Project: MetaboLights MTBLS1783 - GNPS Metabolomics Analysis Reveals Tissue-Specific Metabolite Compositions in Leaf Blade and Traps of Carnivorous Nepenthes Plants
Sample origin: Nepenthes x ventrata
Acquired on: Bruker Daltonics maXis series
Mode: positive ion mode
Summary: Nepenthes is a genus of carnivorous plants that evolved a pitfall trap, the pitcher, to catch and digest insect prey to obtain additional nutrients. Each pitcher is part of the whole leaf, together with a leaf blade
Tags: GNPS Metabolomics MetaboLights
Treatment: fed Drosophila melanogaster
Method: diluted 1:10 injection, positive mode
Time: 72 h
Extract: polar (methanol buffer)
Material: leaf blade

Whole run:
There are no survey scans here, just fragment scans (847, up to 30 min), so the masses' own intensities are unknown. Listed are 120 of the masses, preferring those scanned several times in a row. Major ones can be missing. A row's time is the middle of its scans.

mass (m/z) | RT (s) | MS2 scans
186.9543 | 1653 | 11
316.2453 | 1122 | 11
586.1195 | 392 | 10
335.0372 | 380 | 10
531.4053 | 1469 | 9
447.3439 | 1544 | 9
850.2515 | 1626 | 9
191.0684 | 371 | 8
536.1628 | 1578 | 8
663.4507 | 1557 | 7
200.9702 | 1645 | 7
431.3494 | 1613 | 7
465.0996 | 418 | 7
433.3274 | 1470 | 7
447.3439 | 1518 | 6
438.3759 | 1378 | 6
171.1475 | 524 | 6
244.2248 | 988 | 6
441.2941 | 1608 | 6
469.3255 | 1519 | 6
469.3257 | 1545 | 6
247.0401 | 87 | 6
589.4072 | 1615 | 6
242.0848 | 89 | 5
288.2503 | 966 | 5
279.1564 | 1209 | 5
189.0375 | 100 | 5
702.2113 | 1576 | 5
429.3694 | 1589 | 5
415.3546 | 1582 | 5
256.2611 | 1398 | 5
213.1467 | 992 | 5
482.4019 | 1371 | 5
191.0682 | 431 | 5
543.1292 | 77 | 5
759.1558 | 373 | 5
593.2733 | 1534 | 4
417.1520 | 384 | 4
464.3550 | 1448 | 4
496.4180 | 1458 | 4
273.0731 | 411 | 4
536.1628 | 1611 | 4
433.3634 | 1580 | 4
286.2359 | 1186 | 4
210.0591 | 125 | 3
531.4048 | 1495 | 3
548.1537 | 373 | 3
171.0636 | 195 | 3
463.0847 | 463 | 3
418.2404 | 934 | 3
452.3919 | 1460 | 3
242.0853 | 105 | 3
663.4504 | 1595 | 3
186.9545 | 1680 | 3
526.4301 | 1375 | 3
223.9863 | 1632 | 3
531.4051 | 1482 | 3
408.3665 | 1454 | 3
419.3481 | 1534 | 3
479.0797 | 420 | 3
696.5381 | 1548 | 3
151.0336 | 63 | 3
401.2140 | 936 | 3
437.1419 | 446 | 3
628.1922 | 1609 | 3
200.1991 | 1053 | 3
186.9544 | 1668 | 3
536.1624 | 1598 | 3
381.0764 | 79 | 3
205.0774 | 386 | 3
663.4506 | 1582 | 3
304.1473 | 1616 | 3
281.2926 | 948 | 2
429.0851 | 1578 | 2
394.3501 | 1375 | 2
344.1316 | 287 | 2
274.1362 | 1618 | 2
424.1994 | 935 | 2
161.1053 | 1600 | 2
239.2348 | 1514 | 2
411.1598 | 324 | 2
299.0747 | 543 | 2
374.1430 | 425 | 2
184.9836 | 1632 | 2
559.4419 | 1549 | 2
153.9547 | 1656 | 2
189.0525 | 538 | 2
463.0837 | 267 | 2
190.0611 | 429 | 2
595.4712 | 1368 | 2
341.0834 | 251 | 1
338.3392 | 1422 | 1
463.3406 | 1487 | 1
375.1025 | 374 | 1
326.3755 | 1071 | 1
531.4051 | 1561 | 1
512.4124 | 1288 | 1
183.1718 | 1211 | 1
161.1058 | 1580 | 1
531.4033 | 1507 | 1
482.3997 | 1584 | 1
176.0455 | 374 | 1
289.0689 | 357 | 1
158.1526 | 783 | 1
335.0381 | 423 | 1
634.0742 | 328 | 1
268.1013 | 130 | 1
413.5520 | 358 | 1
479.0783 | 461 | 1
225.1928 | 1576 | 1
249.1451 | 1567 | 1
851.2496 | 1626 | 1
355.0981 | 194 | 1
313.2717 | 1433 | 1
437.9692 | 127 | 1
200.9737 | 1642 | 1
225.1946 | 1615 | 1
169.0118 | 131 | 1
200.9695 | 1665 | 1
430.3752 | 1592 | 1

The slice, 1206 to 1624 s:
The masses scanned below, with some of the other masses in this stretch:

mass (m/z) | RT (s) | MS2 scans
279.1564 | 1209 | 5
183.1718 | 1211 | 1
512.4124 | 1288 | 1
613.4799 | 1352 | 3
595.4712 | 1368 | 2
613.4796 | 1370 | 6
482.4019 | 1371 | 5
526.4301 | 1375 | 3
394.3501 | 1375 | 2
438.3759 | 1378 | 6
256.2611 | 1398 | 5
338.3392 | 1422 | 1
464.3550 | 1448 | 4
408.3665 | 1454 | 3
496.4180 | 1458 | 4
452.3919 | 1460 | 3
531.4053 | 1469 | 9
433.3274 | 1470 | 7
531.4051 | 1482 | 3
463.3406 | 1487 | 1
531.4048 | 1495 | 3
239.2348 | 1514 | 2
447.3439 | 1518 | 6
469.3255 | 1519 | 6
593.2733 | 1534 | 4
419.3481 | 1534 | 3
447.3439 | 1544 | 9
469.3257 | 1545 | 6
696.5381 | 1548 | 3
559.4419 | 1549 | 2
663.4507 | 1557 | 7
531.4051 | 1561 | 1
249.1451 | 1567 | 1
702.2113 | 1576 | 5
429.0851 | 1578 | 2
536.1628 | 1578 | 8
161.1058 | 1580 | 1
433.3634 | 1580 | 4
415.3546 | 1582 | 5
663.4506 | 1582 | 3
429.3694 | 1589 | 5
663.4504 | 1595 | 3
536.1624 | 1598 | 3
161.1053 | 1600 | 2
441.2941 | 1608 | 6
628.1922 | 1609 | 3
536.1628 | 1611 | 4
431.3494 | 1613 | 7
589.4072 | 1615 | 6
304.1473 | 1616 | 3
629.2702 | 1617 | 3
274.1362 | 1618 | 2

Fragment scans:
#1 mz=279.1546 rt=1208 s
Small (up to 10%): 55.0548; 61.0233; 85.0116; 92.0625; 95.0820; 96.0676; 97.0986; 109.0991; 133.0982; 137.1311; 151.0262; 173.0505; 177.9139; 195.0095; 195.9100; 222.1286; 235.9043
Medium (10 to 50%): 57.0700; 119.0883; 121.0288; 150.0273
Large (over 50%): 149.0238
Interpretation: The ion is C14H24NaO4+. This scan alone may not settle the call.

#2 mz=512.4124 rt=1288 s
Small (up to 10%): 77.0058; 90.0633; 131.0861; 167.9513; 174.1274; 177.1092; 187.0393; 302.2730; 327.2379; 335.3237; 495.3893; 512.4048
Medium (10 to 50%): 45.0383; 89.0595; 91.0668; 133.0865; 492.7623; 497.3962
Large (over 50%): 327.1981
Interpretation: Likely formula C26H54O8 ([M+NH4]+, ion C26H58NO8+). Estimated probability 0.71.
Candidates for C26H54O8 [M+NH4]+, with the chance of each: Dodecylheptaglycol, CCCCCCCCCCCCOCCOCCOCCOCCOCCOCCOCCO, p=0.39; none of these, p=0.61
Annotated peaks: 89.0595 = C4H9O2+; 131.0861 = C10H11+; 133.0865 = C6H13O3+; 174.1274 = C12H16N+; 327.1981 = C14H31O8+; 495.3893 = C26H55O8+

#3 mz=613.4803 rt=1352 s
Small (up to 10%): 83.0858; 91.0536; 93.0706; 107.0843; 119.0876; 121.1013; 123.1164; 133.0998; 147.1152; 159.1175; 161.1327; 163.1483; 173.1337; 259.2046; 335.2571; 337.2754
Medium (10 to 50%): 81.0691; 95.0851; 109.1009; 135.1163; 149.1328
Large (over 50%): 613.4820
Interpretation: The ion is C39H65O5+. Estimated probability 1.00.
Annotated peaks: 81.0691 = C6H9+; 83.0858 = C6H11+; 91.0536 = C7H7+; 93.0706 = C7H9+; 95.0851 = C7H11+; 107.0843 = C8H11+; 109.1009 = C8H13+; 121.1013 = C9H13+; 123.1164 = C9H15+; 133.0998 = C10H13+; 135.1163 = C10H15+; 149.1328 = C11H17+; 159.1175 = C12H15+; 161.1327 = C12H17+; 163.1483 = C12H19+; 259.2046 = C18H27O+; 335.2571 = C21H35O3+; 337.2754 = C21H37O3+; 613.4820 = C39H65O5+ precursor

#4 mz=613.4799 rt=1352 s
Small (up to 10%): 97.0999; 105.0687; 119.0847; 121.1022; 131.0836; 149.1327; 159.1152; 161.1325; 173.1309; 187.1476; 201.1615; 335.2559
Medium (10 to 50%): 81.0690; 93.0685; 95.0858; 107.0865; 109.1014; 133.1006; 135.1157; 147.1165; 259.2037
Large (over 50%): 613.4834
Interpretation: The ion is C39H65O5+. Estimated probability 1.00.
Annotated peaks: 81.0690 = C6H9+; 93.0685 = C7H9+; 95.0858 = C7H11+; 97.0999 = C7H13+; 105.0687 = C8H9+; 107.0865 = C8H11+; 109.1014 = C8H13+; 119.0847 = C9H11+; 121.1022 = C9H13+; 133.1006 = C10H13+; 135.1157 = C10H15+; 147.1165 = C11H15+; 149.1327 = C11H17+; 161.1325 = C12H17+; 173.1309 = C13H17+; 187.1476 = C14H19+; 259.2037 = C18H27O+; 335.2559 = C21H35O3+; 613.4834 = C39H65O5+ precursor

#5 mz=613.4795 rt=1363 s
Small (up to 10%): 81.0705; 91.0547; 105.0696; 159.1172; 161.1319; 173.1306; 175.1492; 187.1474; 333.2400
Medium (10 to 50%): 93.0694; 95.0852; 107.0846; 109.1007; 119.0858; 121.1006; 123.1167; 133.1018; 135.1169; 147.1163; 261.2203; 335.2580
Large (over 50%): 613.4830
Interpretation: The ion is C39H65O5+. Estimated probability 1.00.
Annotated peaks: 81.0705 = C6H9+; 91.0547 = C7H7+; 93.0694 = C7H9+; 95.0852 = C7H11+; 105.0696 = C8H9+; 107.0846 = C8H11+; 109.1007 = C8H13+; 119.0858 = C9H11+; 121.1006 = C9H13+; 123.1167 = C9H15+; 133.1018 = C10H13+; 135.1169 = C10H15+; 147.1163 = C11H15+; 159.1172 = C12H15+; 161.1319 = C12H17+; 187.1474 = C14H19+; 261.2203 = C18H29O+; 333.2400 = C21H33O3+; 335.2580 = C21H35O3+; 613.4830 = C39H65O5+ precursor

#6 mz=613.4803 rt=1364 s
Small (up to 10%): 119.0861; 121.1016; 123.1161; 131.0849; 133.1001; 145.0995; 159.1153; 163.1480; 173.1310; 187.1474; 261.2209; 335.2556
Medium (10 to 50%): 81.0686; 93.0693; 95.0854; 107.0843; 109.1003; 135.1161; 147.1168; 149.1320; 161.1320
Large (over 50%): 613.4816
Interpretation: The ion is C39H65O5+. Estimated probability 0.92. Class: Glycerolipids.
Annotated peaks: 81.0686 = C6H9+; 93.0693 = C7H9+; 95.0854 = C7H11+; 107.0843 = C8H11+; 109.1003 = C8H13+; 119.0861 = C9H11+; 121.1016 = C9H13+; 123.1161 = C9H15+; 131.0849 = C10H11+; 133.1001 = C10H13+; 135.1161 = C10H15+; 147.1168 = C11H15+; 149.1320 = C11H17+; 159.1153 = C12H15+; 161.1320 = C12H17+; 163.1480 = C12H19+; 173.1310 = C13H17+; 187.1474 = C14H19+; 261.2209 = C18H29O+; 335.2556 = C21H35O3+; 613.4816 = C39H65O5+ precursor

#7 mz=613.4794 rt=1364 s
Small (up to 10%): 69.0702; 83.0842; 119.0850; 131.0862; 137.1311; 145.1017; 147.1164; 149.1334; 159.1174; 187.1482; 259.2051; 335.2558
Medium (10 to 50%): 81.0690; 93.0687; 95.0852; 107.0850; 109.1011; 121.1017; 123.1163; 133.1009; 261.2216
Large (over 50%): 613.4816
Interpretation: The ion is C39H65O5+. Estimated probability 1.00.
Annotated peaks: 69.0702 = C5H9+; 81.0690 = C6H9+; 83.0842 = C6H11+; 93.0687 = C7H9+; 95.0852 = C7H11+; 107.0850 = C8H11+; 109.1011 = C8H13+; 119.0850 = C9H11+; 121.1017 = C9H13+; 123.1163 = C9H15+; 131.0862 = C10H11+; 133.1009 = C10H13+; 137.1311 = C10H17+; 145.1017 = C11H13+; 147.1164 = C11H15+; 149.1334 = C11H17+; 159.1174 = C12H15+; 187.1482 = C14H19+; 259.2051 = C18H27O+; 261.2216 = C18H29O+; 335.2558 = C21H35O3+; 613.4816 = C39H65O5+ precursor

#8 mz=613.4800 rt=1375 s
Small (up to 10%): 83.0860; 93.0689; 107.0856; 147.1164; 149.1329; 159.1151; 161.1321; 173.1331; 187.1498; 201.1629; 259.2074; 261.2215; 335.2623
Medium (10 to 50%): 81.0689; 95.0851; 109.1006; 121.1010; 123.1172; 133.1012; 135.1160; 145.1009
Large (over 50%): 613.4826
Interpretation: The ion is C39H65O5+. Estimated probability 1.00.
Annotated peaks: 81.0689 = C6H9+; 83.0860 = C6H11+; 93.0689 = C7H9+; 95.0851 = C7H11+; 107.0856 = C8H11+; 109.1006 = C8H13+; 121.1010 = C9H13+; 123.1172 = C9H15+; 133.1012 = C10H13+; 135.1160 = C10H15+; 145.1009 = C11H13+; 147.1164 = C11H15+; 149.1329 = C11H17+; 161.1321 = C12H17+; 173.1331 = C13H17+; 201.1629 = C15H21+; 261.2215 = C18H29O+; 613.4826 = C39H65O5+ precursor

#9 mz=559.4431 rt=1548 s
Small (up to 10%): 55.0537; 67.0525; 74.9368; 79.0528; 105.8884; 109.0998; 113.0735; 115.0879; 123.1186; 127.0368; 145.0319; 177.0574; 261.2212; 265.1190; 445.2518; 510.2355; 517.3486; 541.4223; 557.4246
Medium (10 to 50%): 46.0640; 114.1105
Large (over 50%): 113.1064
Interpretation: Low-mass fragments fit 113.1064 C6H13N2+, 46.0640 C2H8N+. Formula: undetermined. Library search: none.

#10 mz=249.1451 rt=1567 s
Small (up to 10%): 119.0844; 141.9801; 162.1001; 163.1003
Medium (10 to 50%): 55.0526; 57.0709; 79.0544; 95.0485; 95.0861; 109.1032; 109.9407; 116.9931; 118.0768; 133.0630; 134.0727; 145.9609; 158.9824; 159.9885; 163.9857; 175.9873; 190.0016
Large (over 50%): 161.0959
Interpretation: Tentative composition C13H22NaO3+. Estimated probability 0.53.
Candidates for C13H22O3 [M+Na]+, with the chance of each: 2-methyl-2-(2-propanoylcyclohexyl)propanoic acid, CCC(=O)C1CCCCC1C(C)(C)C(=O)O, p=0.14; none of these, p=0.86
Annotated peaks: 57.0709 = C4H9+; 79.0544 = C6H7+; 95.0485 = C6H7O+; 95.0861 = C7H11+; 118.0768 = C9H10+•; 119.0844 = C9H11+; 133.0630 = C7H10NaO+; 134.0727 = C9H10O+•; 161.0959 = C11H13O+

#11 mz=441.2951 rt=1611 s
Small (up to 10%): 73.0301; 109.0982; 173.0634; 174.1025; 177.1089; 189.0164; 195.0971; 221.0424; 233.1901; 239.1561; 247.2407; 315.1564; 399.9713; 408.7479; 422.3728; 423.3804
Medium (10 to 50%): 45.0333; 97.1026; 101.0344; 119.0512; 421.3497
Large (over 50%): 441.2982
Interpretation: Tentative composition C26H42NaO4+.

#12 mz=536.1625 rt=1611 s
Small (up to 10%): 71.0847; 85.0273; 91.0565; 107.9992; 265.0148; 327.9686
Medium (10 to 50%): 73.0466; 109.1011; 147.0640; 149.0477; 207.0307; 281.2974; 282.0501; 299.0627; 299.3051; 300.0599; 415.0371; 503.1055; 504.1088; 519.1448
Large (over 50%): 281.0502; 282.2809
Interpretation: Low-mass fragments fit 109.1011 C8H13+, 71.0847 C5H11+. Formula: undetermined. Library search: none.

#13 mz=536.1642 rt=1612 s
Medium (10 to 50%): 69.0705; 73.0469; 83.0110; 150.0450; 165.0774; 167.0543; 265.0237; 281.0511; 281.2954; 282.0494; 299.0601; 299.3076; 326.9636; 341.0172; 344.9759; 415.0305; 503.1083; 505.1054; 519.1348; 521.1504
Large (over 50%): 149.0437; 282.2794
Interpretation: Low-mass fragments fit 69.0705 C5H9+. Formula: undetermined. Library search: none.

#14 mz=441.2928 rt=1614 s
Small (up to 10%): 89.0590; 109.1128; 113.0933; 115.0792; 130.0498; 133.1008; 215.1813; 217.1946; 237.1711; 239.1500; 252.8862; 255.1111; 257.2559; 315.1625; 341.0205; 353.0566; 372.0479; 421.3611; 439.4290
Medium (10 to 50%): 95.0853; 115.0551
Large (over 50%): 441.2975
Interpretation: Tentative composition C26H42NaO4+. This scan alone may not settle the call.

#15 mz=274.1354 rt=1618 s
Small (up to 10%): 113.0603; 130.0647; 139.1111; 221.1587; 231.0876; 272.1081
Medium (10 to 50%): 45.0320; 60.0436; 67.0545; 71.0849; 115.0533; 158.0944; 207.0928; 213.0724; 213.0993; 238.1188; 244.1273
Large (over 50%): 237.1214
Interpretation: Low-mass fragments fit 130.0647 C9H8N+, 71.0849 C5H11+, 67.0545 C5H7+, 60.0436 C2H6NO+. Formula: undetermined. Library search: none.

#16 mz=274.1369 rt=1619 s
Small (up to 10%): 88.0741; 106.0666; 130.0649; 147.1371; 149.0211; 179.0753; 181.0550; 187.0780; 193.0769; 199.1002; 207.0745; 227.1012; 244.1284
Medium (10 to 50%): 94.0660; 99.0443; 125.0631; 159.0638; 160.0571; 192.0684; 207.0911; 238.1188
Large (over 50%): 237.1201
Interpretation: Low-mass fragments fit 147.1371 C8H19O2+, 130.0649 C9H8N+, 94.0660 C6H8N+. Formula: undetermined. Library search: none.

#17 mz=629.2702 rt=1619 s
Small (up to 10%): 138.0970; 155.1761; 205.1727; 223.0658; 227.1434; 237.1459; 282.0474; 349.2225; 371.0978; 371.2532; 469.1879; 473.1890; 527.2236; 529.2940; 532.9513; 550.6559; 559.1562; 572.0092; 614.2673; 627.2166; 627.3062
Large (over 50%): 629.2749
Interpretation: Tentative composition C36H38N4NaO5+. Another ion of the same compound would help confirm this.

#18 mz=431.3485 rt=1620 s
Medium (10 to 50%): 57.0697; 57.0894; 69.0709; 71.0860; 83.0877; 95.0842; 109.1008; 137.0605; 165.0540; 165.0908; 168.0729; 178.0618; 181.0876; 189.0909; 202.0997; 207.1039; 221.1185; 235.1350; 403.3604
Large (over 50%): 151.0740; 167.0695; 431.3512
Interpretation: Tentative composition C28H47O3+. Estimated probability 0.78.
Candidates for C28H46O3 [M+H]+, with the chance of each: CC(=CCC1=C(O)C(C)=C(C)C(=O)C1=O)CCCC(C)CCCC(C)CCCC(C)C, p=0.09; CC1=C(C)C2=C(CCC(C)(CCCC(C)CCCC(C)CCCC(C)C)O2)C(=O)C1=O, p=0.07; COC1=C(CC=C(C)CCCC(C)CCCC(C)CCCC(C)C)C(=O)C(C)=CC1=O, p=0.04; Cc1c(O)cc2c(c1C)OC(C)(CCCC(C)CCCC(C)CCCC(C)C)CC2=O, p=0.03; none of these, p=0.77
Annotated peaks: 57.0697 = C4H9+; 69.0709 = C5H9+; 71.0860 = C5H11+; 95.0842 = C7H11+; 109.1008 = C8H13+; 137.0605 = C8H9O2+; 151.0740 = C9H11O2+; 165.0540 = C9H9O3+; 165.0908 = C10H13O2+; 167.0695 = C9H11O3+; 178.0618 = C10H10O3+•; 189.0909 = C12H13O2+; 202.0997 = C13H14O2+•; 221.1185 = C13H17O3+; 431.3512 = C28H47O3+ precursor

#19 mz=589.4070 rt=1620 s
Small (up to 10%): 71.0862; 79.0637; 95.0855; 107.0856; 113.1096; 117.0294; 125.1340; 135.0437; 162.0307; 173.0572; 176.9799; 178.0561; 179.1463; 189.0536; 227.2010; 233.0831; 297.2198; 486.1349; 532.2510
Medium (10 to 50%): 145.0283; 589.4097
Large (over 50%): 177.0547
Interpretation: Tentative composition C35H57O7+. Estimated probability 0.80.
Candidates for C35H56O7 [M+H]+, with the chance of each: COc1cc(C=CC(=O)OCC2COC(=O)CCCCCCCCCCCCCCCCCCCCCO2)ccc1O, p=0.40; none of these, p=0.60
Annotated peaks: 71.0862 = C5H11+; 145.0283 = C9H5O2+; 177.0547 = C10H9O3+; 589.4097 = C35H57O7+ precursor

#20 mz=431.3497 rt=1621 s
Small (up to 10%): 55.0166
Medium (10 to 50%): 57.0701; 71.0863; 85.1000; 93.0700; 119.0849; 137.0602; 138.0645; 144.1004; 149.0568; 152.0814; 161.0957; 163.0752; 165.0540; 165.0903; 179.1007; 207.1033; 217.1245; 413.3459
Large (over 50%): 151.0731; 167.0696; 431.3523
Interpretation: Tentative composition C28H47O3+. Estimated probability 0.80.
Annotated peaks: 55.0166 = C3H3O+; 57.0701 = C4H9+; 71.0863 = C5H11+; 85.1000 = C6H13+; 93.0700 = C7H9+; 119.0849 = C9H11+; 137.0602 = C8H9O2+; 161.0957 = C11H13O+; 163.0752 = C10H11O2+; 165.0540 = C9H9O3+; 165.0903 = C10H13O2+; 167.0696 = C9H11O3+; 431.3523 = C28H47O3+ precursor

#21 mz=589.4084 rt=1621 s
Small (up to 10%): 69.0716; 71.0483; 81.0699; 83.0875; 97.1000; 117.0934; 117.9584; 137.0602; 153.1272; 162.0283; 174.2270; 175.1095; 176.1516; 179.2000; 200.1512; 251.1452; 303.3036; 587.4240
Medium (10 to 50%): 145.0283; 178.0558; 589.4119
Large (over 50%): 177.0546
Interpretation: Likely formula C35H56O7 ([M+H]+, ion C35H57O7+). Estimated probability 0.72.
Candidates for C35H56O7 [M+H]+, with the chance of each: COc1cc(C=CC(=O)OCC2COC(=O)CCCCCCCCCCCCCCCCCCCCCO2)ccc1O, p=0.28; none of these, p=0.72
Annotated peaks: 71.0483 = C4H7O+; 81.0699 = C6H9+; 145.0283 = C9H5O2+; 153.1272 = C10H17O+; 177.0546 = C10H9O3+; 303.3036 = C22H39+; 589.4119 = C35H57O7+ precursor

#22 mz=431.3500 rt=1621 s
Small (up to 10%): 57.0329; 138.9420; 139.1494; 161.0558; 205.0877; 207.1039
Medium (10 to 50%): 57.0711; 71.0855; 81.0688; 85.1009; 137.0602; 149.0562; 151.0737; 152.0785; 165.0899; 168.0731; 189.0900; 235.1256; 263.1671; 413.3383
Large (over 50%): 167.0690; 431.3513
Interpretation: Likely formula C28H46O3 ([M+H]+, ion C28H47O3+). Estimated probability 0.82.
Candidates for C28H46O3 [M+H]+, with the chance of each: CC(=CCC1=C(O)C(C)=C(C)C(=O)C1=O)CCCC(C)CCCC(C)CCCC(C)C, p=0.09; Cc1c(O)cc2c(c1C=O)OC(C)(CCCC(C)CCCC(C)CCCC(C)C)CC2, p=0.06; Cc1c(O)cc2c(c1C)OC(C)(CCCC(C)CCCC(C)CCCC(C)C)CC2=O, p=0.06; CC1=C(C)C2=C(CCC(C)(CCCC(C)CCCC(C)CCCC(C)C)O2)C(=O)C1=O, p=0.05; none of these, p=0.74
Annotated peaks: 57.0329 = C3H5O+; 71.0855 = C5H11+; 81.0688 = C6H9+; 85.1009 = C6H13+; 137.0602 = C8H9O2+; 165.0899 = C10H13O2+; 167.0690 = C9H11O3+; 189.0900 = C12H13O2+; 413.3383 = C28H45O2+; 431.3513 = C28H47O3+ precursor

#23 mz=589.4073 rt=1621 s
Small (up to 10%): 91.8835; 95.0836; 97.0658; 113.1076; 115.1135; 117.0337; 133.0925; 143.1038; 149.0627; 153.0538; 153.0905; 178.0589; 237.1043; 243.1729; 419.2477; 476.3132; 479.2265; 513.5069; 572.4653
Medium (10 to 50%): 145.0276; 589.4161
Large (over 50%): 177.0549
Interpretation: Likely formula C35H56O7 ([M+H]+, ion C35H57O7+). Estimated probability 0.71.
Candidates for C35H56O7 [M+H]+, with the chance of each: COc1cc(C=CC(=O)OCC2COC(=O)CCCCCCCCCCCCCCCCCCCCCO2)ccc1O, p=0.40; none of these, p=0.60
Annotated peaks: 97.0658 = C6H9O+; 145.0276 = C9H5O2+; 153.0538 = C8H9O3+; 177.0549 = C10H9O3+

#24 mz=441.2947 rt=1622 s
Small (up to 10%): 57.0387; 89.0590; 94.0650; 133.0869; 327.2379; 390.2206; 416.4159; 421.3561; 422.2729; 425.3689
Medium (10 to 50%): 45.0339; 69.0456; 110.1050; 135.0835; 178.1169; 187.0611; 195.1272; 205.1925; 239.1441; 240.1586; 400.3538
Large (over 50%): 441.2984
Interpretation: Tentative composition C26H42NaO4+. This scan alone may not settle the call.

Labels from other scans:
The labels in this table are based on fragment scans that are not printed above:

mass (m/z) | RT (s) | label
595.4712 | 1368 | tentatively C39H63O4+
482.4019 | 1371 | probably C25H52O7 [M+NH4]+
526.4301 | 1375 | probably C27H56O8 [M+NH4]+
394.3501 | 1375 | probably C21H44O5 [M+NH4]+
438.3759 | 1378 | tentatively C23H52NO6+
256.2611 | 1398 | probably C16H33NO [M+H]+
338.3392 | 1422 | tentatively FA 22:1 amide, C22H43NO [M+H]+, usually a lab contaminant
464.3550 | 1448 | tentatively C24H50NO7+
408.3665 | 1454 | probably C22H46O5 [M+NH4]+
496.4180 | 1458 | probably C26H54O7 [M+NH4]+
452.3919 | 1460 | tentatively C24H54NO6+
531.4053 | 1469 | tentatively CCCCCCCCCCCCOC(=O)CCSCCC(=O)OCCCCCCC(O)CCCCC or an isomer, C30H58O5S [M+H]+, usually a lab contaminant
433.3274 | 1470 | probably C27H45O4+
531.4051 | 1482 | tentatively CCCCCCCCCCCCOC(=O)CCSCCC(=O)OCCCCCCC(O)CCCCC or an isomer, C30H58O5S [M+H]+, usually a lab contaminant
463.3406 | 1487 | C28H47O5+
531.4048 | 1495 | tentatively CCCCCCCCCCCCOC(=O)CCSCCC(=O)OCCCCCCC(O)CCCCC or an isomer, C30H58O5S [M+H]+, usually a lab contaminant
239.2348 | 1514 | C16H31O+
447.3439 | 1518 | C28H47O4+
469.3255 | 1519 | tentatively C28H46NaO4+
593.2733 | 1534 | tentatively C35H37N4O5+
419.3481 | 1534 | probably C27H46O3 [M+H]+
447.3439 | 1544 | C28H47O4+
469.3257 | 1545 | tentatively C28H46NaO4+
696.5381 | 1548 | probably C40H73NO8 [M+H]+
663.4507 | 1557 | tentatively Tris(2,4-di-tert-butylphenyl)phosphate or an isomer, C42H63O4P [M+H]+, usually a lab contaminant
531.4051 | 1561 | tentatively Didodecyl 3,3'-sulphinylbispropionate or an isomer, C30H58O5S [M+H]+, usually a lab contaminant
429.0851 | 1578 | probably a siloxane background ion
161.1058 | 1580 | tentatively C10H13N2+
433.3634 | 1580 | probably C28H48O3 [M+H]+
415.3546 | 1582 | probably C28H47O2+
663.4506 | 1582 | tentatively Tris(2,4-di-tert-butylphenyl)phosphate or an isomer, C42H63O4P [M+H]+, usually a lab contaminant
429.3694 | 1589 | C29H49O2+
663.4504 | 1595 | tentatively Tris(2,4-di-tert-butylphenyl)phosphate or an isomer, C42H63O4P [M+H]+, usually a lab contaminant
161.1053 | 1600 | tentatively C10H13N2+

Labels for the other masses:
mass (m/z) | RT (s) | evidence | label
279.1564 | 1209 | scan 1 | probably C14H24NaO4+
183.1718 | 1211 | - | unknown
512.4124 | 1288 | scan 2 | probably C26H54O8 [M+NH4]+
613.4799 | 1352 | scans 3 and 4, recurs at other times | C39H65O5+ (perhaps background, or a peak's tail)
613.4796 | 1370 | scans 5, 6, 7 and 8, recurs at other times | C39H65O5+ (perhaps background, or a peak's tail)
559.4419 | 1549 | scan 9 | unknown
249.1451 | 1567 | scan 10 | tentatively C13H22NaO3+
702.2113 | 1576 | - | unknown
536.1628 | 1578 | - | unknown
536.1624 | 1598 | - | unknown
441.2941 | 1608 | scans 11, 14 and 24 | tentatively C26H42NaO4+
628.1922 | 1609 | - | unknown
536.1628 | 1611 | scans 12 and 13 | unknown
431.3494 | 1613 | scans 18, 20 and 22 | probably C28H46O3 [M+H]+
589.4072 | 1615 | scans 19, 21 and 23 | probably C35H56O7 [M+H]+
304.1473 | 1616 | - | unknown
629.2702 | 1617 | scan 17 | tentatively C36H38N4NaO5+
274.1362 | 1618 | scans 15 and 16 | unknown